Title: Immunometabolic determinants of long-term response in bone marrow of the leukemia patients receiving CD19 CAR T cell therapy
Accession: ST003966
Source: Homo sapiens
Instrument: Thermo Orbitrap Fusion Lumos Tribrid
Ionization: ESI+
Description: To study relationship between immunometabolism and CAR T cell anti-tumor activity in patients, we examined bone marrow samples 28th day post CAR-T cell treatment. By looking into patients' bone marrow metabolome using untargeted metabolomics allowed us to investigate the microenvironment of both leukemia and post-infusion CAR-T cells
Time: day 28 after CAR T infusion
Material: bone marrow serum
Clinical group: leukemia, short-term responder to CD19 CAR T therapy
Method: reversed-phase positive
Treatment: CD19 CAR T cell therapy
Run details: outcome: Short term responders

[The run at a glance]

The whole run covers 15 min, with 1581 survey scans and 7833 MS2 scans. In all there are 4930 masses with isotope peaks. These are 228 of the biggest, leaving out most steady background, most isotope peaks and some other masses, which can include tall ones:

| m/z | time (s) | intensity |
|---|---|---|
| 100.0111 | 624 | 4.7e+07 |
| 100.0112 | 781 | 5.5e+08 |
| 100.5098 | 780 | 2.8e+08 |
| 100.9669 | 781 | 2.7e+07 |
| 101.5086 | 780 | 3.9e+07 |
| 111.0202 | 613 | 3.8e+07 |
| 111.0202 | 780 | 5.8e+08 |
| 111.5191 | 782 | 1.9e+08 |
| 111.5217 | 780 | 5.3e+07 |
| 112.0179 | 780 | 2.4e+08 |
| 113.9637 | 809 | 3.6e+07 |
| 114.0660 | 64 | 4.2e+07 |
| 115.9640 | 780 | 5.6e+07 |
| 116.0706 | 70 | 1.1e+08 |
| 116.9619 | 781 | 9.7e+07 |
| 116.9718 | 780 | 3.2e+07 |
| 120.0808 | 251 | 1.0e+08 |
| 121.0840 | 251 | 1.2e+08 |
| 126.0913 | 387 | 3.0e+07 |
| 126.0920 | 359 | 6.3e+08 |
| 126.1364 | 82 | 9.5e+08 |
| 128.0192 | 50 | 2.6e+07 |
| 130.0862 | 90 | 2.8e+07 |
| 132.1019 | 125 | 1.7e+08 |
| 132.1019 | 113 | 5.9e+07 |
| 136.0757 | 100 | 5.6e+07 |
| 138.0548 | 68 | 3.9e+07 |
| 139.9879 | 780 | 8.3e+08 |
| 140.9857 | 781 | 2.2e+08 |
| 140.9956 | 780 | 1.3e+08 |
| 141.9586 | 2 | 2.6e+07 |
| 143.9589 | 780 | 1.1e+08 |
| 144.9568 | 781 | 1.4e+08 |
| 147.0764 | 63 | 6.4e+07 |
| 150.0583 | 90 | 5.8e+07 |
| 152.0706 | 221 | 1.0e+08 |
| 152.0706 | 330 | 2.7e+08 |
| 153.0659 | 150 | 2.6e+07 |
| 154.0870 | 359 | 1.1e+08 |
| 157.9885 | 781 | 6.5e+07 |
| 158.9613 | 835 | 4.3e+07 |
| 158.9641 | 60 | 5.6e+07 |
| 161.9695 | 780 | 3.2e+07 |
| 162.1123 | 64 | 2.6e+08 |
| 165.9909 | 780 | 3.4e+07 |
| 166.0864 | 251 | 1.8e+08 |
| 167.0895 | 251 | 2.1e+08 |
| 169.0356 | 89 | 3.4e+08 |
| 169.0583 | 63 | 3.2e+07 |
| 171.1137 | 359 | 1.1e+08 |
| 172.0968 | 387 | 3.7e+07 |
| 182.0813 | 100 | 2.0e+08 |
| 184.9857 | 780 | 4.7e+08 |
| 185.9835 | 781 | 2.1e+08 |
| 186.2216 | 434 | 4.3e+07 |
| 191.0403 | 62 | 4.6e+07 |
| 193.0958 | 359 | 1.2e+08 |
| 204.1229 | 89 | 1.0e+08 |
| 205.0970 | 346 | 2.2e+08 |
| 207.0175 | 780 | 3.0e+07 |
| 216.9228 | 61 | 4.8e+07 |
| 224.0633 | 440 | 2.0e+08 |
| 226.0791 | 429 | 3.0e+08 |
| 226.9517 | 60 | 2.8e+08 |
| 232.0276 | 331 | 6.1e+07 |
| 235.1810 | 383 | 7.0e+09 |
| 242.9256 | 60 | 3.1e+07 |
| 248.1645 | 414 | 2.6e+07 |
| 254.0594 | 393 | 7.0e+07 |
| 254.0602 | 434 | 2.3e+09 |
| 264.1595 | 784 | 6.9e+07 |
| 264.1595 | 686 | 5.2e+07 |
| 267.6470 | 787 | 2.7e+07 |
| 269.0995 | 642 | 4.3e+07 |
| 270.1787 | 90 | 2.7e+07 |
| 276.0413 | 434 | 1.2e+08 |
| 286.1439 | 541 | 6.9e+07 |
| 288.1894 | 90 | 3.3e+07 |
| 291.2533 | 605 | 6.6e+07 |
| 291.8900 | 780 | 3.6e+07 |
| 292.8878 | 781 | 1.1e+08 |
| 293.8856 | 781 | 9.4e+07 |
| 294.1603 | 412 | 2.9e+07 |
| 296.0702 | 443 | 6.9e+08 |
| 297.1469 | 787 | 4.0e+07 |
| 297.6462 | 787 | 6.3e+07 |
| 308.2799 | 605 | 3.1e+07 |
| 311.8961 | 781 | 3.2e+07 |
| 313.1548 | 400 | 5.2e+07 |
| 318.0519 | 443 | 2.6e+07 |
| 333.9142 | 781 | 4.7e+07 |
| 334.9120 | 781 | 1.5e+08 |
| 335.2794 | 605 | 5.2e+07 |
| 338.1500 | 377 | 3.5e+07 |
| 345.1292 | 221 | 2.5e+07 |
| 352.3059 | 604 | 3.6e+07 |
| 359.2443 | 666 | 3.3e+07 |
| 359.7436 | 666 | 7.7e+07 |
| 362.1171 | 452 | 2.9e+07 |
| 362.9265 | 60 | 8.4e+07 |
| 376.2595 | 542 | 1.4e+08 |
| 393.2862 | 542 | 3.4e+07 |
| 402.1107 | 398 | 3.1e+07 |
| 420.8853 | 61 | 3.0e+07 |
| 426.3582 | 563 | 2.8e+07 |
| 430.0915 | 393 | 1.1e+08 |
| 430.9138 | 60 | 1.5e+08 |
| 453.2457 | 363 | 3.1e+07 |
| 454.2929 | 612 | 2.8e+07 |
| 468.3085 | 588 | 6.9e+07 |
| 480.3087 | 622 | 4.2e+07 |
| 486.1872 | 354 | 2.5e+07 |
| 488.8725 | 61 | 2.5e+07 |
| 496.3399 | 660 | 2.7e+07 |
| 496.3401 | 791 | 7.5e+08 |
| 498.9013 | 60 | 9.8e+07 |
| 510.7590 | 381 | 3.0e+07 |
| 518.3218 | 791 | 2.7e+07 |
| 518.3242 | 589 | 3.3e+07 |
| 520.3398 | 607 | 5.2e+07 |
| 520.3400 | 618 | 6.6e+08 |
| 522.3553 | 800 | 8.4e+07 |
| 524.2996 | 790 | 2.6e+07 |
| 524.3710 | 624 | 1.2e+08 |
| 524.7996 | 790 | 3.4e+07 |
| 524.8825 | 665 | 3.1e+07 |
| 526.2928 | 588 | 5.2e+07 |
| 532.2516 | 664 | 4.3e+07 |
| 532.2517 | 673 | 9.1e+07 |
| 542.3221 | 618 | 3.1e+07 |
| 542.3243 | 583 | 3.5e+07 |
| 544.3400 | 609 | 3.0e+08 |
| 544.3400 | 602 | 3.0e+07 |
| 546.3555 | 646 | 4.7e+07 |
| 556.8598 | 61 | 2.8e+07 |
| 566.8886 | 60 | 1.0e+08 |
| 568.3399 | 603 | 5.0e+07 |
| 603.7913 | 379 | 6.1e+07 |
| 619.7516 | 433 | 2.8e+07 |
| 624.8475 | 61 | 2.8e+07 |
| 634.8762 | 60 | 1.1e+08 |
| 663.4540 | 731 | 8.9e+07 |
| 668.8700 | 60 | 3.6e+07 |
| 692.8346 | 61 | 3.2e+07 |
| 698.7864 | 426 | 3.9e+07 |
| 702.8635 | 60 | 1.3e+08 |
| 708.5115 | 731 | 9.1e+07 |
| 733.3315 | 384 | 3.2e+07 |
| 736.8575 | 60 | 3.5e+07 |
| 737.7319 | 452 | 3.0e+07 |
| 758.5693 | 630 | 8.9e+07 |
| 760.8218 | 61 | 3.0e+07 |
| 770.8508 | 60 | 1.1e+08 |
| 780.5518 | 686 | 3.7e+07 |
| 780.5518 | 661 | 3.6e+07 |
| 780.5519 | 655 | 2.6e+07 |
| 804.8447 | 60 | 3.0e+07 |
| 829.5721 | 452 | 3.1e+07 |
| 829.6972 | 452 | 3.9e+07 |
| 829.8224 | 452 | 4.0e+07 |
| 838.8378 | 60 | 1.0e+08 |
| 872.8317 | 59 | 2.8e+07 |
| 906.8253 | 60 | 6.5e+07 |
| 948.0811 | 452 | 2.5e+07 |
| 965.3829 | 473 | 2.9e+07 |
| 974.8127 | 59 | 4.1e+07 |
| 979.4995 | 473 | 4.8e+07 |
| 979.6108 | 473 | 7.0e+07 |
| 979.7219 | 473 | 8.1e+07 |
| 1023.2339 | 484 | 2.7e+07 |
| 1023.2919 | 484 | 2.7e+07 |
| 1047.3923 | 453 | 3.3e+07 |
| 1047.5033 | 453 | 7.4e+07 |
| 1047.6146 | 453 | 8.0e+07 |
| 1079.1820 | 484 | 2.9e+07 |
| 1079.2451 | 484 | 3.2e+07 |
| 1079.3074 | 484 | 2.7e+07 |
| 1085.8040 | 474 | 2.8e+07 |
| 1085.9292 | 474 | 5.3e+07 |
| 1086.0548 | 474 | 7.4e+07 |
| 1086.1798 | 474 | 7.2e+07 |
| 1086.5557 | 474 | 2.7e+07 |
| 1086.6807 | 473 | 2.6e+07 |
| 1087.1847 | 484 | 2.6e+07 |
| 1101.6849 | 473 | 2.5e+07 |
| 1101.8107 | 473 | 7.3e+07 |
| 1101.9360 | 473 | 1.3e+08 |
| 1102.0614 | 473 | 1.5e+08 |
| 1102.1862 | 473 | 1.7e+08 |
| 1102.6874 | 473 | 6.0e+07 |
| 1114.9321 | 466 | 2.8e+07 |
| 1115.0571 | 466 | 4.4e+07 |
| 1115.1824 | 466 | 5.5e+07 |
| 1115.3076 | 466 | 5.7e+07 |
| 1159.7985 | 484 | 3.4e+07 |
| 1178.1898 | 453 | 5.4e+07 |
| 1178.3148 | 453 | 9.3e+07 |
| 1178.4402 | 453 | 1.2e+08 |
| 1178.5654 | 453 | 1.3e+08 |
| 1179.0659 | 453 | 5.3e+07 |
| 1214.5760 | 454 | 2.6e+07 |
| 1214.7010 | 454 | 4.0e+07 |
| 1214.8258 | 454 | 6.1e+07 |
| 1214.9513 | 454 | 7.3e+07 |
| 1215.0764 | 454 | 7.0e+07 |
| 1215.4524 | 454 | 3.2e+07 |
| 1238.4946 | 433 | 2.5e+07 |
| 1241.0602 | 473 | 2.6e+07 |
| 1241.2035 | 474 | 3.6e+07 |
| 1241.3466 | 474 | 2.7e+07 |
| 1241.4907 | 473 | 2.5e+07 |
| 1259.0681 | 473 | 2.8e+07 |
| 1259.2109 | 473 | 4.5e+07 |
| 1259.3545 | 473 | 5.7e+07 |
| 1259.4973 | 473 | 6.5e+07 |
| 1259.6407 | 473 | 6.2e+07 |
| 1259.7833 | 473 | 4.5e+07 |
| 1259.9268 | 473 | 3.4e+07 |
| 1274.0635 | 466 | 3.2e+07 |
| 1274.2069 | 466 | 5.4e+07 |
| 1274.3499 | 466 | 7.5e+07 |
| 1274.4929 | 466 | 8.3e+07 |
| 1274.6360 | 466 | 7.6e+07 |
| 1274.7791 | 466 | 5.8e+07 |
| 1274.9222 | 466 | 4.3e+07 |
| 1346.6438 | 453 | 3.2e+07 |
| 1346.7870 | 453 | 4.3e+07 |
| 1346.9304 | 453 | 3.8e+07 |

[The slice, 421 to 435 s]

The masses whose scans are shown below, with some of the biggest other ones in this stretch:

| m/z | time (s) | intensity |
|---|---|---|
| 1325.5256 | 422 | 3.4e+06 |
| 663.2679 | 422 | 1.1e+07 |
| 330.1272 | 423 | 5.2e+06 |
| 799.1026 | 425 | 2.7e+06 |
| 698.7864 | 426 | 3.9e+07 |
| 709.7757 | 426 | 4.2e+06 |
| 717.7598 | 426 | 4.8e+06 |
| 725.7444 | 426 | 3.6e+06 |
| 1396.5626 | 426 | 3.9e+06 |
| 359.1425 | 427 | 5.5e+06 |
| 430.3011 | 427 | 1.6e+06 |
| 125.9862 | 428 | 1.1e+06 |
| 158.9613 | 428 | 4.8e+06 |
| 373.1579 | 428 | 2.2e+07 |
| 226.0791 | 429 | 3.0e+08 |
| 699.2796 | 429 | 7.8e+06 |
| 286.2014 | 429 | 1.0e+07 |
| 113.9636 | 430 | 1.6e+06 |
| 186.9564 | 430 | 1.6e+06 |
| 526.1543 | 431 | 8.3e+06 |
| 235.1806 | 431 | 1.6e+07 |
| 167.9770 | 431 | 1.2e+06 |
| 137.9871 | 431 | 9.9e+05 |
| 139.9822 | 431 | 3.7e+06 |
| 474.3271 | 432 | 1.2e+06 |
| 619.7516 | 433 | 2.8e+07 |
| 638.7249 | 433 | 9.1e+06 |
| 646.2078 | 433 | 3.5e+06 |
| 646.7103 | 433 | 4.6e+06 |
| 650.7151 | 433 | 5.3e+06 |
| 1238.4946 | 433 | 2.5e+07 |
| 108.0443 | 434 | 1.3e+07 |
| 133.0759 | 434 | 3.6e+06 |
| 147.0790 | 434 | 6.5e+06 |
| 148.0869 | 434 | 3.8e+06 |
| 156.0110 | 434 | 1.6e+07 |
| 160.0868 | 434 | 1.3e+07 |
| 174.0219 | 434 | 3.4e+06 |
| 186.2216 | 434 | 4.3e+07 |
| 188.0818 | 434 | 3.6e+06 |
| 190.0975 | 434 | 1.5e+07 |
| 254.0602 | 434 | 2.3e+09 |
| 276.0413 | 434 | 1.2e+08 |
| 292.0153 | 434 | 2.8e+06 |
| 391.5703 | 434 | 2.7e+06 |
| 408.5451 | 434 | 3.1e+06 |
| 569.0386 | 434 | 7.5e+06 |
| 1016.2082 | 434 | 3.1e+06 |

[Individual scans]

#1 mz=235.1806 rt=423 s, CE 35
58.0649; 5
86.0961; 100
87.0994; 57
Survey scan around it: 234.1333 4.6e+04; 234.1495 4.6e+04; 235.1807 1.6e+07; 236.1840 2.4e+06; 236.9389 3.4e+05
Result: Fragments: 86.0961 C5H12N+, 58.0649 C3H8N+. Likely formula C14H22N2O ([M+H]+, ion C14H23N2O+).

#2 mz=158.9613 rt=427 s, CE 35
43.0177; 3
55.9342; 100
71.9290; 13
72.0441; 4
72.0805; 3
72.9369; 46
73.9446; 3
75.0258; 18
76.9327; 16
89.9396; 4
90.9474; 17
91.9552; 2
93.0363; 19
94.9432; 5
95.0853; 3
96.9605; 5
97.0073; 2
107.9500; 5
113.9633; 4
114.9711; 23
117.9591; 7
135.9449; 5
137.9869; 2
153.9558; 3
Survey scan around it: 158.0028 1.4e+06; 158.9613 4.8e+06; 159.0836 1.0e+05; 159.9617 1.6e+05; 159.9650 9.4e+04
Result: Reads as salt cluster ion.

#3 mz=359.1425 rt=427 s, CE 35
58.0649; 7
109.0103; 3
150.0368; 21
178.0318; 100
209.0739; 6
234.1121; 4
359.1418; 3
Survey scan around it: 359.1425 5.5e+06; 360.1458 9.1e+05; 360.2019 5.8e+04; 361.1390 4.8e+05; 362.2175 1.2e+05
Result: Assigned product ions: 209.0739 C10H13N2OS+, 178.0318 C9H8NOS+, 150.0368 C8H8NS+, 58.0649 C3H8N+. Tentatively Deacetyl-O-demethyldiltiazem, CN(C)CCN1C(=O)C(O)C(c2ccc(O)cc2)Sc2ccccc21 or a related isomer (C19H22N2O3S, [M+H]+).
Chance of each structure for C19H22N2O3S [M+H]+:
- Deacetyl-O-demethyldiltiazem, CN(C)CCN1C(=O)C(O)C(c2ccc(O)cc2)Sc2ccccc21, p=30%
- CNCCN1C(=O)C(O)C(c2ccc(OC)cc2)Sc2ccccc21, p=10%
- other, p=60%

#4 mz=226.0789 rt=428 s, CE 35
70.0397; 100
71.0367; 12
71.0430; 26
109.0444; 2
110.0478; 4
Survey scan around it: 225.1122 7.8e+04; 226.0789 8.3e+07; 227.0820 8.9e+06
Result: Tentatively 1-(2,4-difluorophenyl)-2-(1,2,4-triazol-1-yl)ethanol, OC(Cn1cncn1)c1ccc(F)cc1F or a related isomer (C10H9F2N3O, [M+H]+). This scan alone may not settle the call.
Chance of each structure for C10H9F2N3O [M+H]+:
- 1-(2,4-difluorophenyl)-2-(1,2,4-triazol-1-yl)ethanol, OC(Cn1cncn1)c1ccc(F)cc1F, p=33%
- other, p=67%

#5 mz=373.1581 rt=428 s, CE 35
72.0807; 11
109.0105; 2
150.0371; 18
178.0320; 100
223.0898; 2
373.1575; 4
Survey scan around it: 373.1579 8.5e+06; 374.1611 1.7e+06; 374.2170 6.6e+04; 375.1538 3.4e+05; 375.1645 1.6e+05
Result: Assigned product ions: 178.0320 C9H8NOS+, 150.0371 C8H8NS+, 72.0807 C4H10N+. Desacetyldiltiazem, COc1ccc(C2Sc3ccccc3N(CCN(C)C)C(=O)C2O)cc1 or a close isomer (C20H24N2O3S, [M+H]+).
Chance of each structure for C20H24N2O3S [M+H]+:
- Desacetyldiltiazem, COc1ccc(C2Sc3ccccc3N(CCN(C)C)C(=O)C2O)cc1, p=50%
- other, p=50%

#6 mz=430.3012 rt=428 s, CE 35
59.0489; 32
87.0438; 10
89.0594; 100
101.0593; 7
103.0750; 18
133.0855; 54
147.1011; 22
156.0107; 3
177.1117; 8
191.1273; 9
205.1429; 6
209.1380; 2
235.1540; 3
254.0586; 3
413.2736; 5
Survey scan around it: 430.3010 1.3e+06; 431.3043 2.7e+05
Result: Assigned product ions: 147.1011 C7H15O3+, 133.0855 C6H13O3+, 103.0750 C5H11O2+, 89.0594 C4H9O2+, 87.0438 C4H7O2+, 59.0489 C3H7O+. Likely formula C19H40O9 ([M+NH4]+, ion C19H44NO9+). Class: Organooxygen compounds.

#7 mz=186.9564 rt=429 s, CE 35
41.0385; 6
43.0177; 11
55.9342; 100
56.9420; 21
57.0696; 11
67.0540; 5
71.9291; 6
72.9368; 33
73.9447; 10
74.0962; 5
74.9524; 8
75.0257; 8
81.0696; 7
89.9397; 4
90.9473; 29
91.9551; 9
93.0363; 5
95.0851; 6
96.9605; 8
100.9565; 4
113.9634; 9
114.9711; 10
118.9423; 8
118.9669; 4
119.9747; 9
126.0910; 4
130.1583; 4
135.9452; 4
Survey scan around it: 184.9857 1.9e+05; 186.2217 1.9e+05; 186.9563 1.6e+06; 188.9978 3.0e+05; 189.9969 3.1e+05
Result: Reads as inorganic or metal-containing ion.

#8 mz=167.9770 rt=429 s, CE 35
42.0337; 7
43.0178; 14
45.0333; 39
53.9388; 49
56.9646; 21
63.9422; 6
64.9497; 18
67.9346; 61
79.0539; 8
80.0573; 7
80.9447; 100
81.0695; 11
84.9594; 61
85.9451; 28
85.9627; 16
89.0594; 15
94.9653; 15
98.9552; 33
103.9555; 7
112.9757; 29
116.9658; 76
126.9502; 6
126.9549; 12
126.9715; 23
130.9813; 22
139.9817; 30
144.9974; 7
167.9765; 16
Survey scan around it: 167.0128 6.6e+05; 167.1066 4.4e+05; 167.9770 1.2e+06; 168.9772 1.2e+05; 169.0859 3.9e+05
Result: Reads as inorganic or metal-containing ion.

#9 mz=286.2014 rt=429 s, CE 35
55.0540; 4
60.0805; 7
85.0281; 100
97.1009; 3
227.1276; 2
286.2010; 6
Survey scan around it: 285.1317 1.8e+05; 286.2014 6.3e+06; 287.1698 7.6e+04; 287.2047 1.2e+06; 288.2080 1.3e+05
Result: Assigned ions: 85.0281 C4H5O2+, 60.0805 C3H10N+. Composition C15H28NO4+; not identified further. Class: Fatty Acyls.

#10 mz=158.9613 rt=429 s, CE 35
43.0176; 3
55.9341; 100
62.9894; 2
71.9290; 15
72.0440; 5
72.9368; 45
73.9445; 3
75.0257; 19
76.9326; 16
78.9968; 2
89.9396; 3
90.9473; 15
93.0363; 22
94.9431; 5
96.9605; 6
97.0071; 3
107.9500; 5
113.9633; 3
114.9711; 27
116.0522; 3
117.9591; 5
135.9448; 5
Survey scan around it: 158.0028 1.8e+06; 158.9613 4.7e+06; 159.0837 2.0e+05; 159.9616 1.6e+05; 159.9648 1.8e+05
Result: Reads as salt cluster ion.

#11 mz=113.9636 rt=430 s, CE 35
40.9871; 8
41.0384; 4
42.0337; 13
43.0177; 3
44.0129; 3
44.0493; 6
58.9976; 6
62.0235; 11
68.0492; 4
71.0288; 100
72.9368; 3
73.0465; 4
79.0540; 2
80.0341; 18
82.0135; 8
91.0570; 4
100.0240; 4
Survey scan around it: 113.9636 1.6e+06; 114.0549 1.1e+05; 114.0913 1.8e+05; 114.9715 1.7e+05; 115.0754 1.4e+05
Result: Unknown.

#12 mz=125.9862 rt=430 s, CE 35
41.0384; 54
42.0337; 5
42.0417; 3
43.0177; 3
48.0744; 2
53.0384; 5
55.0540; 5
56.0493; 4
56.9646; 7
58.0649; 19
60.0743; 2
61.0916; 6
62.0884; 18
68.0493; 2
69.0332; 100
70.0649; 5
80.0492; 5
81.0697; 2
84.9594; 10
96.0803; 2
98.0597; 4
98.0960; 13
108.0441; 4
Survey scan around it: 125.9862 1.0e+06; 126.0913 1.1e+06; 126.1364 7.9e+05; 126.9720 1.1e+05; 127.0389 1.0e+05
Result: Unassigned. The spectrum may be mixed.

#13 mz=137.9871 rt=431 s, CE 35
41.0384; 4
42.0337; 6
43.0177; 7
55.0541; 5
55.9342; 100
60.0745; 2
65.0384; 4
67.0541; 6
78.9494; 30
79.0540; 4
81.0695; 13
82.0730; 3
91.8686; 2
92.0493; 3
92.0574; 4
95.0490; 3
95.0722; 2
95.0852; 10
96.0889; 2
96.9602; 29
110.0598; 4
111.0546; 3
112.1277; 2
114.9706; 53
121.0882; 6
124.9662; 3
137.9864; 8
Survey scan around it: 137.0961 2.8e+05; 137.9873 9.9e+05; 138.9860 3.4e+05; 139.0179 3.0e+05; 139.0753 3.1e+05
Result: Low-mass fragments fit 43.0177 C2H3O+, 42.0337 C2H4N+.

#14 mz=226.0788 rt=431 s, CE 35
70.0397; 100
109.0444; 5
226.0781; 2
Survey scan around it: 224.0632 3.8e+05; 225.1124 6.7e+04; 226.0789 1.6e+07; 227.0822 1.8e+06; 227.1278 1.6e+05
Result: Tentatively 1-(2,4-difluorophenyl)-2-(1,2,4-triazol-1-yl)ethanol, OC(Cn1cncn1)c1ccc(F)cc1F or a related isomer (C10H9F2N3O, [M+H]+).
Chance of each structure for C10H9F2N3O [M+H]+:
- 1-(2,4-difluorophenyl)-2-(1,2,4-triazol-1-yl)ethanol, OC(Cn1cncn1)c1ccc(F)cc1F, p=30%
- other, p=70%

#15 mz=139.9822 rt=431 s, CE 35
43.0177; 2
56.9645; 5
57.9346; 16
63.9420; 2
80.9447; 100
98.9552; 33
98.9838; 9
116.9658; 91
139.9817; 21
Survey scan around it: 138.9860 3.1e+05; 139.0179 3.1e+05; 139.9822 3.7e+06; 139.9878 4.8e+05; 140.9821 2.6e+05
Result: Reads as inorganic or metal-containing ion.

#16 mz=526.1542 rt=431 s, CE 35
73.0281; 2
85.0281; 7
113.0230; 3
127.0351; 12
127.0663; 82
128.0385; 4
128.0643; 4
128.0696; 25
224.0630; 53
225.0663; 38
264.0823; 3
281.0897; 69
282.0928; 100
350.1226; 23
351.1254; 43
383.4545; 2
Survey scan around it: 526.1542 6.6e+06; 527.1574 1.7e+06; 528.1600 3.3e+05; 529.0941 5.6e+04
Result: Likely formula C22H22F3N5O7 ([M+H]+, ion C22H23F3N5O7+). This scan alone may not settle the call.
Chance of each structure for C22H22F3N5O7 [M+H]+:
- CC(c1ncncc1F)C(Cn1cncn1)(OC1OC(C(=O)O)C(O)C(O)C1O)c1ccc(F)cc1F (in silico), p=13%
- other, p=87%

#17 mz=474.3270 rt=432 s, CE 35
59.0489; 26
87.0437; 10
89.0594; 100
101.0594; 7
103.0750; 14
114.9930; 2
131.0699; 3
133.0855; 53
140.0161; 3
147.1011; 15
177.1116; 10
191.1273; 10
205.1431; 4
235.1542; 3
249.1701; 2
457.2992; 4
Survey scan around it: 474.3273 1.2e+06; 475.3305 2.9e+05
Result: Likely formula C21H44O10 ([M+NH4]+, ion C21H48NO10+).
Chance of each structure for C21H44O10 [M+NH4]+:
- CCOCCOCCOCCOCCOCCOCCOCCOCCOCCOC, p=12%
- other, p=88%

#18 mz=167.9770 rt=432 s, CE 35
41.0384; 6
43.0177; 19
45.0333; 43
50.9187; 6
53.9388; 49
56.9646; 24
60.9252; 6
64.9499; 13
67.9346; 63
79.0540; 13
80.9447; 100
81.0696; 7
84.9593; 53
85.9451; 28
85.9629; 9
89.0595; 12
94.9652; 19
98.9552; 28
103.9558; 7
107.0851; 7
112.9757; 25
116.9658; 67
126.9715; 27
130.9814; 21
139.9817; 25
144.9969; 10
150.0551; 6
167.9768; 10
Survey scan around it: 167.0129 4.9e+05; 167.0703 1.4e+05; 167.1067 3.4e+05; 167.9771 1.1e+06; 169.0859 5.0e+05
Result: Reads as inorganic or metal-containing ion.

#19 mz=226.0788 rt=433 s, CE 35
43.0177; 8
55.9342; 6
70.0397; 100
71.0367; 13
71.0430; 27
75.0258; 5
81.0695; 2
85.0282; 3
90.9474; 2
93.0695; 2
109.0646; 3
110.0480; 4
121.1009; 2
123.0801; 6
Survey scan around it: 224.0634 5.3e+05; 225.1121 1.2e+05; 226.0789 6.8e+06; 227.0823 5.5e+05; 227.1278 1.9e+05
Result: Tentatively 1-(2,4-difluorophenyl)-2-(1,2,4-triazol-1-yl)ethanol, OC(Cn1cncn1)c1ccc(F)cc1F or a related isomer (C10H9F2N3O, [M+H]+). This scan alone may not settle the call.
Chance of each structure for C10H9F2N3O [M+H]+:
- 1-(2,4-difluorophenyl)-2-(1,2,4-triazol-1-yl)ethanol, OC(Cn1cncn1)c1ccc(F)cc1F, p=33%
- other, p=67%

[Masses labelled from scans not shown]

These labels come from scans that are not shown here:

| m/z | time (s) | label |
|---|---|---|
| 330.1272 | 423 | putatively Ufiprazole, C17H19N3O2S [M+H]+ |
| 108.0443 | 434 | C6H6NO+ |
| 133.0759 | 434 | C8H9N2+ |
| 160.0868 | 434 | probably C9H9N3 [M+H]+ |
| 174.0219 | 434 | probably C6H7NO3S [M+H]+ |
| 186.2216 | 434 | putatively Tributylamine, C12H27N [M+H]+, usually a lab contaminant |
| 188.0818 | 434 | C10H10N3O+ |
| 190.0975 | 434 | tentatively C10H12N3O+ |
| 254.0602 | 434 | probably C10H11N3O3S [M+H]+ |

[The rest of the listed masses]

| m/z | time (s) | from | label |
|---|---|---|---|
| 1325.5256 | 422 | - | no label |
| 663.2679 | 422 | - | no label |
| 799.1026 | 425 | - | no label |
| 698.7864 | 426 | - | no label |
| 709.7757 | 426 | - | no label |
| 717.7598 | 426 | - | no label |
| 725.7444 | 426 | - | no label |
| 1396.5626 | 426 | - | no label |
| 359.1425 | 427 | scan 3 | tentatively Deacetyl-O-demethyldiltiazem or an isomer, C19H22N2O3S [M+H]+ |
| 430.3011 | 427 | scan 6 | probably C19H40O9 [M+NH4]+ |
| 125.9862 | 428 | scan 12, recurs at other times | no label (perhaps background, or a peak's tail) |
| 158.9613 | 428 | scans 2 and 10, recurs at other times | probably a salt cluster ion (perhaps background, or a peak's tail) |
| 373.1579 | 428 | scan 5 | Desacetyldiltiazem or an isomer, C20H24N2O3S [M+H]+ |
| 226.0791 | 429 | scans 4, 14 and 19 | tentatively 1-(2,4-difluorophenyl)-2-(1,2,4-triazol-1-yl)ethanol or an isomer, C10H9F2N3O [M+H]+ |
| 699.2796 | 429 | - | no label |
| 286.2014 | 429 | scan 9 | C15H28NO4+ |
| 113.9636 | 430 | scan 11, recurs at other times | no label (perhaps background, or a peak's tail) |
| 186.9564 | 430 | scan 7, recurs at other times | probably an inorganic or metal-containing ion (perhaps background, or a peak's tail) |
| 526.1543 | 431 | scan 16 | probably C22H22F3N5O7 [M+H]+ |
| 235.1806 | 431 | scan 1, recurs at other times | probably C14H22N2O [M+H]+ (perhaps background, or a peak's tail) |
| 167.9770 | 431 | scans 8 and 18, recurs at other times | probably an inorganic or metal-containing ion (perhaps background, or a peak's tail) |
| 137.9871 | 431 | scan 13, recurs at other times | no label (perhaps background, or a peak's tail) |
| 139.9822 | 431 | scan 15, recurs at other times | probably an inorganic or metal-containing ion (perhaps background, or a peak's tail) |
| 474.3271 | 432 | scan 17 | probably C21H44O10 [M+NH4]+ |
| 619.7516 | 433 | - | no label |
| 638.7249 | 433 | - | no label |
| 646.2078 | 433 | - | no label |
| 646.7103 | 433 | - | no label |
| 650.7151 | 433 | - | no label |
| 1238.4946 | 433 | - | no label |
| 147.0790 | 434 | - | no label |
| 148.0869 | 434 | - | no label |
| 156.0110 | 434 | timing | probably [M+H-H2O]+ of the molecule that gives 174.0219 (C6H7NO3S) |
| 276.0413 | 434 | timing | probably [M+Na]+ of the molecule that gives 254.0602 (C10H11N3O3S) |
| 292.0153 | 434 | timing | probably [M+K]+ of the molecule that gives 254.0602 (C10H11N3O3S) |
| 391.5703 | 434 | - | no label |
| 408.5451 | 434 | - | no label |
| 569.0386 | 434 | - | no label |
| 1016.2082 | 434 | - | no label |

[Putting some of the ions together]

- At 434 s, 3 masses probably come from one molecule, C10H11N3O3S: 254.0602 [M+H]+, 276.0413 [M+Na]+ and 292.0153 [M+K]+.
- At 434 s, 2 masses probably come from one molecule, C6H7NO3S: 174.0219 [M+H]+ and 156.0110 [M+H-H2O]+.